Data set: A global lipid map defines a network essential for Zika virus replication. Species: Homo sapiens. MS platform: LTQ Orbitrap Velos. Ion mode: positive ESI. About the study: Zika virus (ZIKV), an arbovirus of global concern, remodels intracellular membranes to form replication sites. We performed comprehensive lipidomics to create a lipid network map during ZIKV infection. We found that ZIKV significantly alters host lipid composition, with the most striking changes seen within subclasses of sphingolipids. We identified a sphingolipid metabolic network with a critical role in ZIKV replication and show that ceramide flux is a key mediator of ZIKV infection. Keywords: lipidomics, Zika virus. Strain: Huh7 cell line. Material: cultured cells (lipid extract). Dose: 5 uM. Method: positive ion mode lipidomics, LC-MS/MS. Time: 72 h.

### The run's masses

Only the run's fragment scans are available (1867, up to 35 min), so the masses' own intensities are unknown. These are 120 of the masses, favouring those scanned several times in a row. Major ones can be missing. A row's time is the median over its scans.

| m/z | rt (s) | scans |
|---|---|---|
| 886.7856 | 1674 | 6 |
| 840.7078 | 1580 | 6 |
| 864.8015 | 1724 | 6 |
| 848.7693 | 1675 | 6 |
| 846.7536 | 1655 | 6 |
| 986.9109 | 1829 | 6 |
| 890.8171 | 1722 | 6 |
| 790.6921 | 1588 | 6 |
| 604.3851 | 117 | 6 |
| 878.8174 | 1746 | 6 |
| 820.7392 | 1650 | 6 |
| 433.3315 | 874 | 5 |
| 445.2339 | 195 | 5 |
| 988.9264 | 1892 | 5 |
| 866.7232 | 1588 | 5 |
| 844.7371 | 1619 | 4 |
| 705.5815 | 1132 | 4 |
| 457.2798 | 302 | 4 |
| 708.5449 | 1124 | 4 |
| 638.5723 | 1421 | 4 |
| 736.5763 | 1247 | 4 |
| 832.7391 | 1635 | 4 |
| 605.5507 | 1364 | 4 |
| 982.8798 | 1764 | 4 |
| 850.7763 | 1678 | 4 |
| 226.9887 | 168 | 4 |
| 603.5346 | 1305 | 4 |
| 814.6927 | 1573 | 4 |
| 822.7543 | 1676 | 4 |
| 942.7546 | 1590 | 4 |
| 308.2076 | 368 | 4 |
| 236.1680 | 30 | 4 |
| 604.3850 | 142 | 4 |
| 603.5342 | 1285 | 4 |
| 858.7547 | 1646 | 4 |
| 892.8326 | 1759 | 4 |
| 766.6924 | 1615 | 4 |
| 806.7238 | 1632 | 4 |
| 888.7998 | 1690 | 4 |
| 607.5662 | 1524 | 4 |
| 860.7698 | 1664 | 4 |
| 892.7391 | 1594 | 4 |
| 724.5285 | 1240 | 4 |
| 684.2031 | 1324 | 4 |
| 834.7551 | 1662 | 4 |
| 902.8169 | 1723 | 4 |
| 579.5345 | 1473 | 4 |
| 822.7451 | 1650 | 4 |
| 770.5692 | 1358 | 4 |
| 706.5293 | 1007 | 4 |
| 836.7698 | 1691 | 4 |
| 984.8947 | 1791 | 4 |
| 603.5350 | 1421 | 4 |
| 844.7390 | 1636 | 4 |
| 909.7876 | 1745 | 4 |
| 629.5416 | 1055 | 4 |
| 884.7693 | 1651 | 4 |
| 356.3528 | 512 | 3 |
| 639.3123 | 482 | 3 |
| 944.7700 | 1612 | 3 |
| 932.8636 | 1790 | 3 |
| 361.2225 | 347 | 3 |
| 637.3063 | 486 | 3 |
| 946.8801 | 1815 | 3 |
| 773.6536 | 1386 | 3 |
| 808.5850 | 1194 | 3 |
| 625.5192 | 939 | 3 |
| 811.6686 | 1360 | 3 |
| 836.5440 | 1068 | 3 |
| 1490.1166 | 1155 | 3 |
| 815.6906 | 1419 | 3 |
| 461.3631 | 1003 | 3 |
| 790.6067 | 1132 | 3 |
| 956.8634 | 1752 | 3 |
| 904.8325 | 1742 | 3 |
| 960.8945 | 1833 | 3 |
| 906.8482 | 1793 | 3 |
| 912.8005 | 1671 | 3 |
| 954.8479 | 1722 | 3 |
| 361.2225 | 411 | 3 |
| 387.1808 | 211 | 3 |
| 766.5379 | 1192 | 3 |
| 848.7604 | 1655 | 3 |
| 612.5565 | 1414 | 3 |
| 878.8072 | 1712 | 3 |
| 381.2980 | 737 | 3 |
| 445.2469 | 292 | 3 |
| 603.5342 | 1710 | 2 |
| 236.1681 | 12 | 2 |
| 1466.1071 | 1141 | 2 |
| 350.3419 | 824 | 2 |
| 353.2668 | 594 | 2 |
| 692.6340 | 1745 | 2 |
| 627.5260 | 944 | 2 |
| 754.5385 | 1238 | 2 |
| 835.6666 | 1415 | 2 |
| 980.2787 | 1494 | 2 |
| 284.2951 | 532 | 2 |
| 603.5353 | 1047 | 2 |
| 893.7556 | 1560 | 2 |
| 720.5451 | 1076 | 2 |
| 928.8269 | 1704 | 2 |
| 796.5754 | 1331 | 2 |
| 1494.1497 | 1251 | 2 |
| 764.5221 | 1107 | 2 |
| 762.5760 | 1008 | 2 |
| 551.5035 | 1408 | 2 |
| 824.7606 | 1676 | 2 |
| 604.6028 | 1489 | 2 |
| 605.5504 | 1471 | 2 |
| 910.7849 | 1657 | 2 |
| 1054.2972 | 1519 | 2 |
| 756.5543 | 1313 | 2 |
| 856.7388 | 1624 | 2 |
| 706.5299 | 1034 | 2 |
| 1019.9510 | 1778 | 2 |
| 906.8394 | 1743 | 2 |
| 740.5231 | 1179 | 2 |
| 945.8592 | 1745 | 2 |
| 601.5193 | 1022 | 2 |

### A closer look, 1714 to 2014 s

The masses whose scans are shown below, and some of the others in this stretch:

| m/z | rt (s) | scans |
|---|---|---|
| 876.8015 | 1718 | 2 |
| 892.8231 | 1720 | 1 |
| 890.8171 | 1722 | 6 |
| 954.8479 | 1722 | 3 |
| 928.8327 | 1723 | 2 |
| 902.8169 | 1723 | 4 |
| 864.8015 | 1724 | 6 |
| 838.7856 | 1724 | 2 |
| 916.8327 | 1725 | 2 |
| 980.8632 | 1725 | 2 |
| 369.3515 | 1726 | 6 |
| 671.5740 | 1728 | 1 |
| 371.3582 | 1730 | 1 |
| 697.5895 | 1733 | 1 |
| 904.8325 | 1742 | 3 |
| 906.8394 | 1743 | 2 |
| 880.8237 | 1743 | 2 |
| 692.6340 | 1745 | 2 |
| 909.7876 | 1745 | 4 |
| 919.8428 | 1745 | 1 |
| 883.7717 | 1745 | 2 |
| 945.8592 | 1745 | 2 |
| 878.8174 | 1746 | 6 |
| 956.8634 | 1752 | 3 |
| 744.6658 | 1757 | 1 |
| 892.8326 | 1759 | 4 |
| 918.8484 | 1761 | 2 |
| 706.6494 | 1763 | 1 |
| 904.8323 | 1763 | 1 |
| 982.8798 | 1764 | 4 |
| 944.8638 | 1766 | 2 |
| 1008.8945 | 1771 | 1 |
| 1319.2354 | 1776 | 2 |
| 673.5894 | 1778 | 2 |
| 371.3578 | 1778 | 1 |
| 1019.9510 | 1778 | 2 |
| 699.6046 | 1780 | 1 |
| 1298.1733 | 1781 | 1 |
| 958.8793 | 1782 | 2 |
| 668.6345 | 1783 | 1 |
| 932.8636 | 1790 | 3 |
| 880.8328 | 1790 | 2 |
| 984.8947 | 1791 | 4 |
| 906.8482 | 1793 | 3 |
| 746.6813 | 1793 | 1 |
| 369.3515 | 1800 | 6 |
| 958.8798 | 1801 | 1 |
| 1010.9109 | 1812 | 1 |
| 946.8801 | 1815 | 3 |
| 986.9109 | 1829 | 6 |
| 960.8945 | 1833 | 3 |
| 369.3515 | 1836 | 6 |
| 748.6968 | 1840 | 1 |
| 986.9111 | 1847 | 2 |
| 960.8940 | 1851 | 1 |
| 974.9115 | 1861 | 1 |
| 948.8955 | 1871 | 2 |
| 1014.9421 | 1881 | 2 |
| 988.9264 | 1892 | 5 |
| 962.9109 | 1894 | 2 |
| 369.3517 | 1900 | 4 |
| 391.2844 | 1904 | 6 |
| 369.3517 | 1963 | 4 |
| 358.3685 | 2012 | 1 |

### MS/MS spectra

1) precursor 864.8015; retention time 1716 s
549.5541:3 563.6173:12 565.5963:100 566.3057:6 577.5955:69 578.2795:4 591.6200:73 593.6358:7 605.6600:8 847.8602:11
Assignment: Composition C54H106NO6+; not identified further. This scan alone may not settle the call.

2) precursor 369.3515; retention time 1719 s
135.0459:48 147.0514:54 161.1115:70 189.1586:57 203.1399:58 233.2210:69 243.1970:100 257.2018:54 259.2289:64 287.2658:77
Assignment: Best ion formula, uncertain: C27H45+. This scan alone may not settle the call. Much of the strong signal is not assigned to this ion.

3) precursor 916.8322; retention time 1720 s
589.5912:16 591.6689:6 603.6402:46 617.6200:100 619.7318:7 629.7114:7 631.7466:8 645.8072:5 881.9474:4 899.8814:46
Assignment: Composition C58H110NO6+; not identified further. This scan alone may not settle the call.

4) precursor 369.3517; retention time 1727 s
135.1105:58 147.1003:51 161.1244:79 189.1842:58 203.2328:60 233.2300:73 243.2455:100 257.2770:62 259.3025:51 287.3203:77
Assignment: Composition C27H45+; not identified further. This scan alone may not settle the call. Much of the strong signal is not assigned to this ion.

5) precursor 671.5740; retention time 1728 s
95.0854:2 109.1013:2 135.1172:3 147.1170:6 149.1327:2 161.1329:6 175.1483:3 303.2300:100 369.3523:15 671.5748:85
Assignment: C45H76O2, [M+Na]+: CE 18:2 or an isomer (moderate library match). Class: cholesteryl ester.
Fragment ions:
  m/z 671.5748 C45H76NaO2+ precursor
  m/z 369.3523 C27H45+
  m/z 303.2300 C18H32NaO2+
  m/z 161.1329 C12H17+

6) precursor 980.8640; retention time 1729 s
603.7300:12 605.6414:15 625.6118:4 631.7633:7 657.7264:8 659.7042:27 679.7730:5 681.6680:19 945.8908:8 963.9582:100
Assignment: Best ion formula, uncertain: C63H114NO6+. Much of the strong signal is not assigned to this ion.

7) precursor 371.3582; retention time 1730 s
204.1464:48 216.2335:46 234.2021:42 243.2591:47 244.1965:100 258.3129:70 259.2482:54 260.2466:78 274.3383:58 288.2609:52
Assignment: Best ion formula, uncertain: C27H45+. What was isolated is the M+2 isotope of that ion.

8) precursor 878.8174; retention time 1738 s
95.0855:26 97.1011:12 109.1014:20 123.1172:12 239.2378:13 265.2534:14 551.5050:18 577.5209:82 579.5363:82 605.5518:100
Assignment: [M+NH4]+ of TG 52:1, C55H104O6 (rule-based lipid annotation).
Fragment ions:
  m/z 605.5518 C39H73O4+
  m/z 579.5363 C37H71O4+
  m/z 577.5209 C37H69O4+
  m/z 551.5050 C35H67O4+
  m/z 265.2534 C18H33O+
  m/z 239.2378 C16H31O+
  m/z 123.1172 C9H15+
  m/z 109.1014 C8H13+
  m/z 97.1011 C7H13+
  m/z 95.0855 C7H11+

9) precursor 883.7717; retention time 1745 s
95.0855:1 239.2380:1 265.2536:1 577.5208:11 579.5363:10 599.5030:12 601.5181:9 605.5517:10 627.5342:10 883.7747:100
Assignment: Comes out with scan 8, and together they fit one molecule, C55H104O6, as [M+NH4]+ there and [M+Na]+ here. That would make the ion C55H104NaO6+.
Fragment ions:
  m/z 883.7747 C55H104NaO6+ precursor
  m/z 627.5342 C39H72NaO4+
  m/z 599.5030 C37H68NaO4+
  m/z 579.5363 C37H71O4+
  m/z 577.5208 C37H69O4+
  m/z 265.2536 C18H33O+
  m/z 239.2380 C16H31O+
  m/z 95.0855 C7H11+

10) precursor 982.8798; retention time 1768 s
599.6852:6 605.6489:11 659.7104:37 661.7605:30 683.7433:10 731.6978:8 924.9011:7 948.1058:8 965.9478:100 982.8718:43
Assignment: Best ion formula, uncertain: C63H116NO6+.

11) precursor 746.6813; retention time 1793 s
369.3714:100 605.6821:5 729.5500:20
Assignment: Best ion formula, uncertain: C51H88NO2+. This scan alone may not settle the call.

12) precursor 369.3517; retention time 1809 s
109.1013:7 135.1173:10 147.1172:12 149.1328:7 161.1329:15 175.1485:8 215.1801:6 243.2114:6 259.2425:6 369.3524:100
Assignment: Composition C27H45+; not identified further. Likely class: Steroids and steroid derivatives.
Fragment ions:
  m/z 369.3524 C27H45+ precursor
  m/z 259.2425 C19H31+
  m/z 243.2114 C18H27+
  m/z 215.1801 C16H23+
  m/z 175.1485 C13H19+
  m/z 161.1329 C12H17+
  m/z 149.1328 C11H17+
  m/z 147.1172 C11H15+
  m/z 135.1173 C10H15+
  m/z 109.1013 C8H13+

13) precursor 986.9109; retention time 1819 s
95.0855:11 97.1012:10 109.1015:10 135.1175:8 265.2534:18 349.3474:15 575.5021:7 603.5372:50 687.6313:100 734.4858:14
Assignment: triacylglycerol; TG 60:3; C63H116O6; [M+NH4]+. Only the total of carbons and double bonds is known.
Fragment ions:
  m/z 687.6313 C45H83O4+
  m/z 603.5372 C39H71O4+
  m/z 575.5021 C37H67O4+
  m/z 349.3474 C24H45O+
  m/z 265.2534 C18H33O+
  m/z 135.1175 C10H15+
  m/z 109.1015 C8H13+
  m/z 97.1012 C7H13+
  m/z 95.0855 C7H11+

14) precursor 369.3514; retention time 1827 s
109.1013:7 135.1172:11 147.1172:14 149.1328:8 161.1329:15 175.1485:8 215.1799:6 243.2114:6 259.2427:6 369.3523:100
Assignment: Composition C27H45+; not identified further. Likely class: Steroids and steroid derivatives.
Fragment ions:
  m/z 369.3523 C27H45+ precursor
  m/z 259.2427 C19H31+
  m/z 243.2114 C18H27+
  m/z 215.1799 C16H23+
  m/z 175.1485 C13H19+
  m/z 161.1329 C12H17+
  m/z 149.1328 C11H17+
  m/z 147.1172 C11H15+
  m/z 135.1172 C10H15+
  m/z 109.1013 C8H13+

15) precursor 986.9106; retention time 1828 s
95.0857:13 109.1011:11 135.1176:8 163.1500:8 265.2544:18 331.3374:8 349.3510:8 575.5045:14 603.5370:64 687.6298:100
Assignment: triacylglycerol; TG 60:3; C63H116O6; [M+NH4]+. Only the total of carbons and double bonds is known.
Fragment ions:
  m/z 687.6298 C45H83O4+
  m/z 603.5370 C39H71O4+
  m/z 575.5045 C37H67O4+
  m/z 331.3374 C24H43+
  m/z 135.1176 C10H15+
  m/z 109.1011 C8H13+
  m/z 95.0857 C7H11+

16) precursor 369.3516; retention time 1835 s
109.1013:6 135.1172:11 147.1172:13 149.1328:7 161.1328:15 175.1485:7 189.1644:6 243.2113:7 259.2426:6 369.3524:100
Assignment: Composition C27H45+; not identified further. Likely class: Steroids and steroid derivatives.
Fragment ions:
  m/z 369.3524 C27H45+ precursor
  m/z 259.2426 C19H31+
  m/z 243.2113 C18H27+
  m/z 189.1644 C14H21+
  m/z 175.1485 C13H19+
  m/z 161.1328 C12H17+
  m/z 149.1328 C11H17+
  m/z 147.1172 C11H15+
  m/z 135.1172 C10H15+
  m/z 109.1013 C8H13+

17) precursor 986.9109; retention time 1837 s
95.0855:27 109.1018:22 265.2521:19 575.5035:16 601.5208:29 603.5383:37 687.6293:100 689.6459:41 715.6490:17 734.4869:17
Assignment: triacylglycerol; TG 60:3; C63H116O6; [M+NH4]+.
Fragment ions:
  m/z 715.6490 C46H85NO4+•
  m/z 689.6459 C45H85O4+
  m/z 687.6293 C45H83O4+
  m/z 603.5383 C39H71O4+
  m/z 601.5208 C39H69O4+
  m/z 575.5035 C37H67O4+
  m/z 265.2521 C18H33O+
  m/z 109.1018 C8H13+
  m/z 95.0855 C7H11+

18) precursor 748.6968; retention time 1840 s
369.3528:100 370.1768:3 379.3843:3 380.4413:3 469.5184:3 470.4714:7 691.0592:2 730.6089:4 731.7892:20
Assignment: [M+NH4]+ of CE 24:3, C51H86O2 (rule-based lipid annotation).
Fragment ions:
  m/z 470.4714 C33H60N+
  m/z 369.3528 C27H45+

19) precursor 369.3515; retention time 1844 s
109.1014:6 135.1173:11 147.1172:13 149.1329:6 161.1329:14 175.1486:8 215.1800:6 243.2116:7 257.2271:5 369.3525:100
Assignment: Composition C27H45+; not identified further. Likely class: Steroids and steroid derivatives.
Fragment ions:
  m/z 369.3525 C27H45+ precursor
  m/z 257.2271 C19H29+
  m/z 243.2116 C18H27+
  m/z 215.1800 C16H23+
  m/z 175.1486 C13H19+
  m/z 161.1329 C12H17+
  m/z 149.1329 C11H17+
  m/z 147.1172 C11H15+
  m/z 135.1173 C10H15+
  m/z 109.1014 C8H13+

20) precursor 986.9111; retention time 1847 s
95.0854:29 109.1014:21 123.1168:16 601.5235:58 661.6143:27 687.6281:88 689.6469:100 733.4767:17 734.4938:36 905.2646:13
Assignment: Lipid: TG 60:3 (C63H116O6, [M+NH4]+).
Fragment ions:
  m/z 689.6469 C45H85O4+
  m/z 687.6281 C45H83O4+
  m/z 661.6143 C43H81O4+
  m/z 123.1168 C9H15+
  m/z 109.1014 C8H13+
  m/z 95.0854 C7H11+

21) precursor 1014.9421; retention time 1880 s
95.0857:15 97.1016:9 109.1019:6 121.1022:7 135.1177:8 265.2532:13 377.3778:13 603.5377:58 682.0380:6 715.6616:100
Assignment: Lipid: TG 62:3 (C65H120O6, [M+NH4]+).
Fragment ions:
  m/z 715.6616 C47H87O4+
  m/z 603.5377 C39H71O4+
  m/z 377.3778 C26H49O+
  m/z 265.2532 C18H33O+
  m/z 135.1177 C10H15+
  m/z 121.1022 C9H13+
  m/z 109.1019 C8H13+
  m/z 97.1016 C7H13+
  m/z 95.0857 C7H11+

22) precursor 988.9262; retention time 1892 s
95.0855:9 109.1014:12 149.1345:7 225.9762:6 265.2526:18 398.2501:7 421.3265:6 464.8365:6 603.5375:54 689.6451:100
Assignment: triacylglycerol; TG 60:2; C63H118O6; [M+NH4]+.
Fragment ions:
  m/z 689.6451 C45H85O4+
  m/z 603.5375 C39H71O4+
  m/z 265.2526 C18H33O+
  m/z 109.1014 C8H13+
  m/z 95.0855 C7H11+

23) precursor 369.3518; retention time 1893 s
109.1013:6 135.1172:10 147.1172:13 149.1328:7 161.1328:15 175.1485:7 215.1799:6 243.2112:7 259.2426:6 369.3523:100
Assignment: Composition C27H45+; not identified further. Likely class: Steroids and steroid derivatives.
Fragment ions:
  m/z 369.3523 C27H45+ precursor
  m/z 259.2426 C19H31+
  m/z 243.2112 C18H27+
  m/z 215.1799 C16H23+
  m/z 175.1485 C13H19+
  m/z 161.1328 C12H17+
  m/z 149.1328 C11H17+
  m/z 147.1172 C11H15+
  m/z 135.1172 C10H15+
  m/z 109.1013 C8H13+

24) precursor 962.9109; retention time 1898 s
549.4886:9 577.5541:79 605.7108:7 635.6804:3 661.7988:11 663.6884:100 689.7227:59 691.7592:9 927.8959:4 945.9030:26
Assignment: Composition C61H120NO6+; not identified further. Likely class: Glycerolipids.
Fragment ions:
  m/z 577.5541 C38H73O3+
  m/z 549.4886 C35H65O4+

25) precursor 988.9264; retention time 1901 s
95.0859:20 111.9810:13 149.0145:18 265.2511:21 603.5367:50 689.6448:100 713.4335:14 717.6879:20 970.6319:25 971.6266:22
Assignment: [M+NH4]+ of TG 60:2, C63H118O6 (rule-based lipid annotation). Only the total of carbons and double bonds is known.
Fragment ions:
  m/z 689.6448 C45H85O4+
  m/z 603.5367 C39H71O4+
  m/z 95.0859 C7H11+

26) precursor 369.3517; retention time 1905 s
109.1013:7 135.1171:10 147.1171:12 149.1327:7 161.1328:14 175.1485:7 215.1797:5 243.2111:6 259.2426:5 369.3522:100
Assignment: Composition C27H45+; not identified further. Likely class: Steroids and steroid derivatives.
Fragment ions:
  m/z 369.3522 C27H45+ precursor
  m/z 259.2426 C19H31+
  m/z 243.2111 C18H27+
  m/z 215.1797 C16H23+
  m/z 175.1485 C13H19+
  m/z 161.1328 C12H17+
  m/z 149.1327 C11H17+
  m/z 147.1171 C11H15+
  m/z 135.1171 C10H15+
  m/z 109.1013 C8H13+

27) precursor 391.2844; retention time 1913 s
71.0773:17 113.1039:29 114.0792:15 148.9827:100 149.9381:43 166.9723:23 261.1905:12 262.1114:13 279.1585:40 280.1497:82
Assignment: Best ion formula, uncertain: C24H39O4+. Much of the strong signal is not assigned to this ion.

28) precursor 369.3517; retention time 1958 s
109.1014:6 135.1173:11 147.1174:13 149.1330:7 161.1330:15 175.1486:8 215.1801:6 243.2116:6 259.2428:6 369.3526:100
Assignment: Composition C27H45+; not identified further. Likely class: Steroids and steroid derivatives.
Fragment ions:
  m/z 369.3526 C27H45+ precursor
  m/z 259.2428 C19H31+
  m/z 243.2116 C18H27+
  m/z 215.1801 C16H23+
  m/z 175.1486 C13H19+
  m/z 161.1330 C12H17+
  m/z 149.1330 C11H17+
  m/z 147.1174 C11H15+
  m/z 135.1173 C10H15+
  m/z 109.1014 C8H13+

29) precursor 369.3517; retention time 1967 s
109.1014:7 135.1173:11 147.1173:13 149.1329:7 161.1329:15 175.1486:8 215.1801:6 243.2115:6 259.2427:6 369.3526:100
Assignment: Composition C27H45+; not identified further. Likely class: Steroids and steroid derivatives.
Fragment ions:
  m/z 369.3526 C27H45+ precursor
  m/z 259.2427 C19H31+
  m/z 243.2115 C18H27+
  m/z 215.1801 C16H23+
  m/z 175.1486 C13H19+
  m/z 161.1329 C12H17+
  m/z 149.1329 C11H17+
  m/z 147.1173 C11H15+
  m/z 135.1173 C10H15+
  m/z 109.1014 C8H13+

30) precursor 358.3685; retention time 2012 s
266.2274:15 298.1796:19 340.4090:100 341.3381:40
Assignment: Best ion formula, uncertain: C22H48NO2+.

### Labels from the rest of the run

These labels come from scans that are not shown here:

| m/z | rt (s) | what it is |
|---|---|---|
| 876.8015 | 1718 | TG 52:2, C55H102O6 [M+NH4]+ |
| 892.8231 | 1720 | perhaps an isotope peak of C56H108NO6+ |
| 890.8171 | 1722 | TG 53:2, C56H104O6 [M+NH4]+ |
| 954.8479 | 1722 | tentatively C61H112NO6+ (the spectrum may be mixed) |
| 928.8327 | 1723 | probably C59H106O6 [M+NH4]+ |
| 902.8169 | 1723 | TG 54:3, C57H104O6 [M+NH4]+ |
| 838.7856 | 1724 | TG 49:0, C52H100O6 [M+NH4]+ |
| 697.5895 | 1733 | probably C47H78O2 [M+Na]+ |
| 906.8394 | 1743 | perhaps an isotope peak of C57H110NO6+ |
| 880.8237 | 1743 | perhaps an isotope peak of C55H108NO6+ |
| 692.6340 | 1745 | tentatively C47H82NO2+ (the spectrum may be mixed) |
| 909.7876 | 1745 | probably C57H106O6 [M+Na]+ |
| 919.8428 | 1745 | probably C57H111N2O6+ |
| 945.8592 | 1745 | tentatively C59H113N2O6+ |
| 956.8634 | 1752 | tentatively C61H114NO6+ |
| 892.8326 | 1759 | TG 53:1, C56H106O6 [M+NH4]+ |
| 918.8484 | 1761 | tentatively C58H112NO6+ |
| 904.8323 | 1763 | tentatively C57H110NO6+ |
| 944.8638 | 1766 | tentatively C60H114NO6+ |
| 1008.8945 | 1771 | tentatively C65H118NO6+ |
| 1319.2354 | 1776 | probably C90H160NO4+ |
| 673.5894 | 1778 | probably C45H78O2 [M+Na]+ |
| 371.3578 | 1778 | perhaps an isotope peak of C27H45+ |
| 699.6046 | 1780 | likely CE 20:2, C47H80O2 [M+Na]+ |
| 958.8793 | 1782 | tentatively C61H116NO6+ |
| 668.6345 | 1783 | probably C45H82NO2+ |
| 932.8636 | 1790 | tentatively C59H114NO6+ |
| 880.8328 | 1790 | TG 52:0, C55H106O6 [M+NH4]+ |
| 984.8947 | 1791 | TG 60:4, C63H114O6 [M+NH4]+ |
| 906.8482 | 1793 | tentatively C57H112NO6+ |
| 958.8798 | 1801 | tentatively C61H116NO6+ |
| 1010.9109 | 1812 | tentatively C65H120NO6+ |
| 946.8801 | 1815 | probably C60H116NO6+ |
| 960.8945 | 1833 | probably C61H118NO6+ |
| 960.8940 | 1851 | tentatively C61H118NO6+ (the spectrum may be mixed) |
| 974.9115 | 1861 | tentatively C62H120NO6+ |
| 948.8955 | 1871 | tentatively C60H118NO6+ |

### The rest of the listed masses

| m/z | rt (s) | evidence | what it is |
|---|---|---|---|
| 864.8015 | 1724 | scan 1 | probably C54H106NO6+ |
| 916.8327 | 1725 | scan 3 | probably C58H110NO6+ |
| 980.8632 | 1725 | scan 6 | tentatively C63H114NO6+ (the spectrum may be mixed) |
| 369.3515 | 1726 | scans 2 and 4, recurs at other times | tentatively C27H45+ (the spectrum may be mixed) (perhaps background, or a peak's tail) |
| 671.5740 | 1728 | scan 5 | tentatively CE 18:2 or an isomer, C45H76O2 [M+Na]+ |
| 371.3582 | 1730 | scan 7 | perhaps an isotope peak of C27H45+ |
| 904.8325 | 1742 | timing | probably [M+NH4]+ of the molecule that gives 909.7876 (C57H106O6) |
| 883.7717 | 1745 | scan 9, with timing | probably [M+Na]+ of the molecule that gives 878.8174 (TG 52:1) |
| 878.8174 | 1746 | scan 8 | TG 52:1, C55H104O6 [M+NH4]+ |
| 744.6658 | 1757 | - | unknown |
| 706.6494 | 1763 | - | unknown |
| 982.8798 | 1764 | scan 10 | tentatively C63H116NO6+ |
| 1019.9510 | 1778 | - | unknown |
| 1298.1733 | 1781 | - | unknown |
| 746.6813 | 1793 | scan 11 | tentatively C51H88NO2+ |
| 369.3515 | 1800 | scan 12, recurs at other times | C27H45+ (perhaps background, or a peak's tail) |
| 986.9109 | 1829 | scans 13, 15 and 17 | TG 60:3, C63H116O6 [M+NH4]+ |
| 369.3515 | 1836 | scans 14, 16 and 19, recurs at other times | C27H45+ (perhaps background, or a peak's tail) |
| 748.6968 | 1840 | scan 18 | CE 24:3, C51H86O2 [M+NH4]+ |
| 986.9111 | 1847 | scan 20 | TG 60:3, C63H116O6 [M+NH4]+ |
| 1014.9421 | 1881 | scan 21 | TG 62:3, C65H120O6 [M+NH4]+ |
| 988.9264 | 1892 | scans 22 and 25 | TG 60:2, C63H118O6 [M+NH4]+ |
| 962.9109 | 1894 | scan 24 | C61H120NO6+ |
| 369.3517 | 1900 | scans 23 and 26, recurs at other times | C27H45+ (perhaps background, or a peak's tail) |
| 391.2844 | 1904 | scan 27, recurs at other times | tentatively C24H39O4+ (the spectrum may be mixed) (perhaps background, or a peak's tail) |
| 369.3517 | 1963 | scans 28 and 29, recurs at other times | C27H45+ (perhaps background, or a peak's tail) |
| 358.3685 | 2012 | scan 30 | tentatively C22H48NO2+ |

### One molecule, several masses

- At 1745 s, 2 masses probably come from one molecule, C57H106O6: 909.7876 [M+Na]+ and 904.8325 [M+NH4]+.
- At 1746 s, 2 masses probably come from one molecule, TG 52:1 (C55H104O6): 878.8174 [M+NH4]+ and 883.7717 [M+Na]+.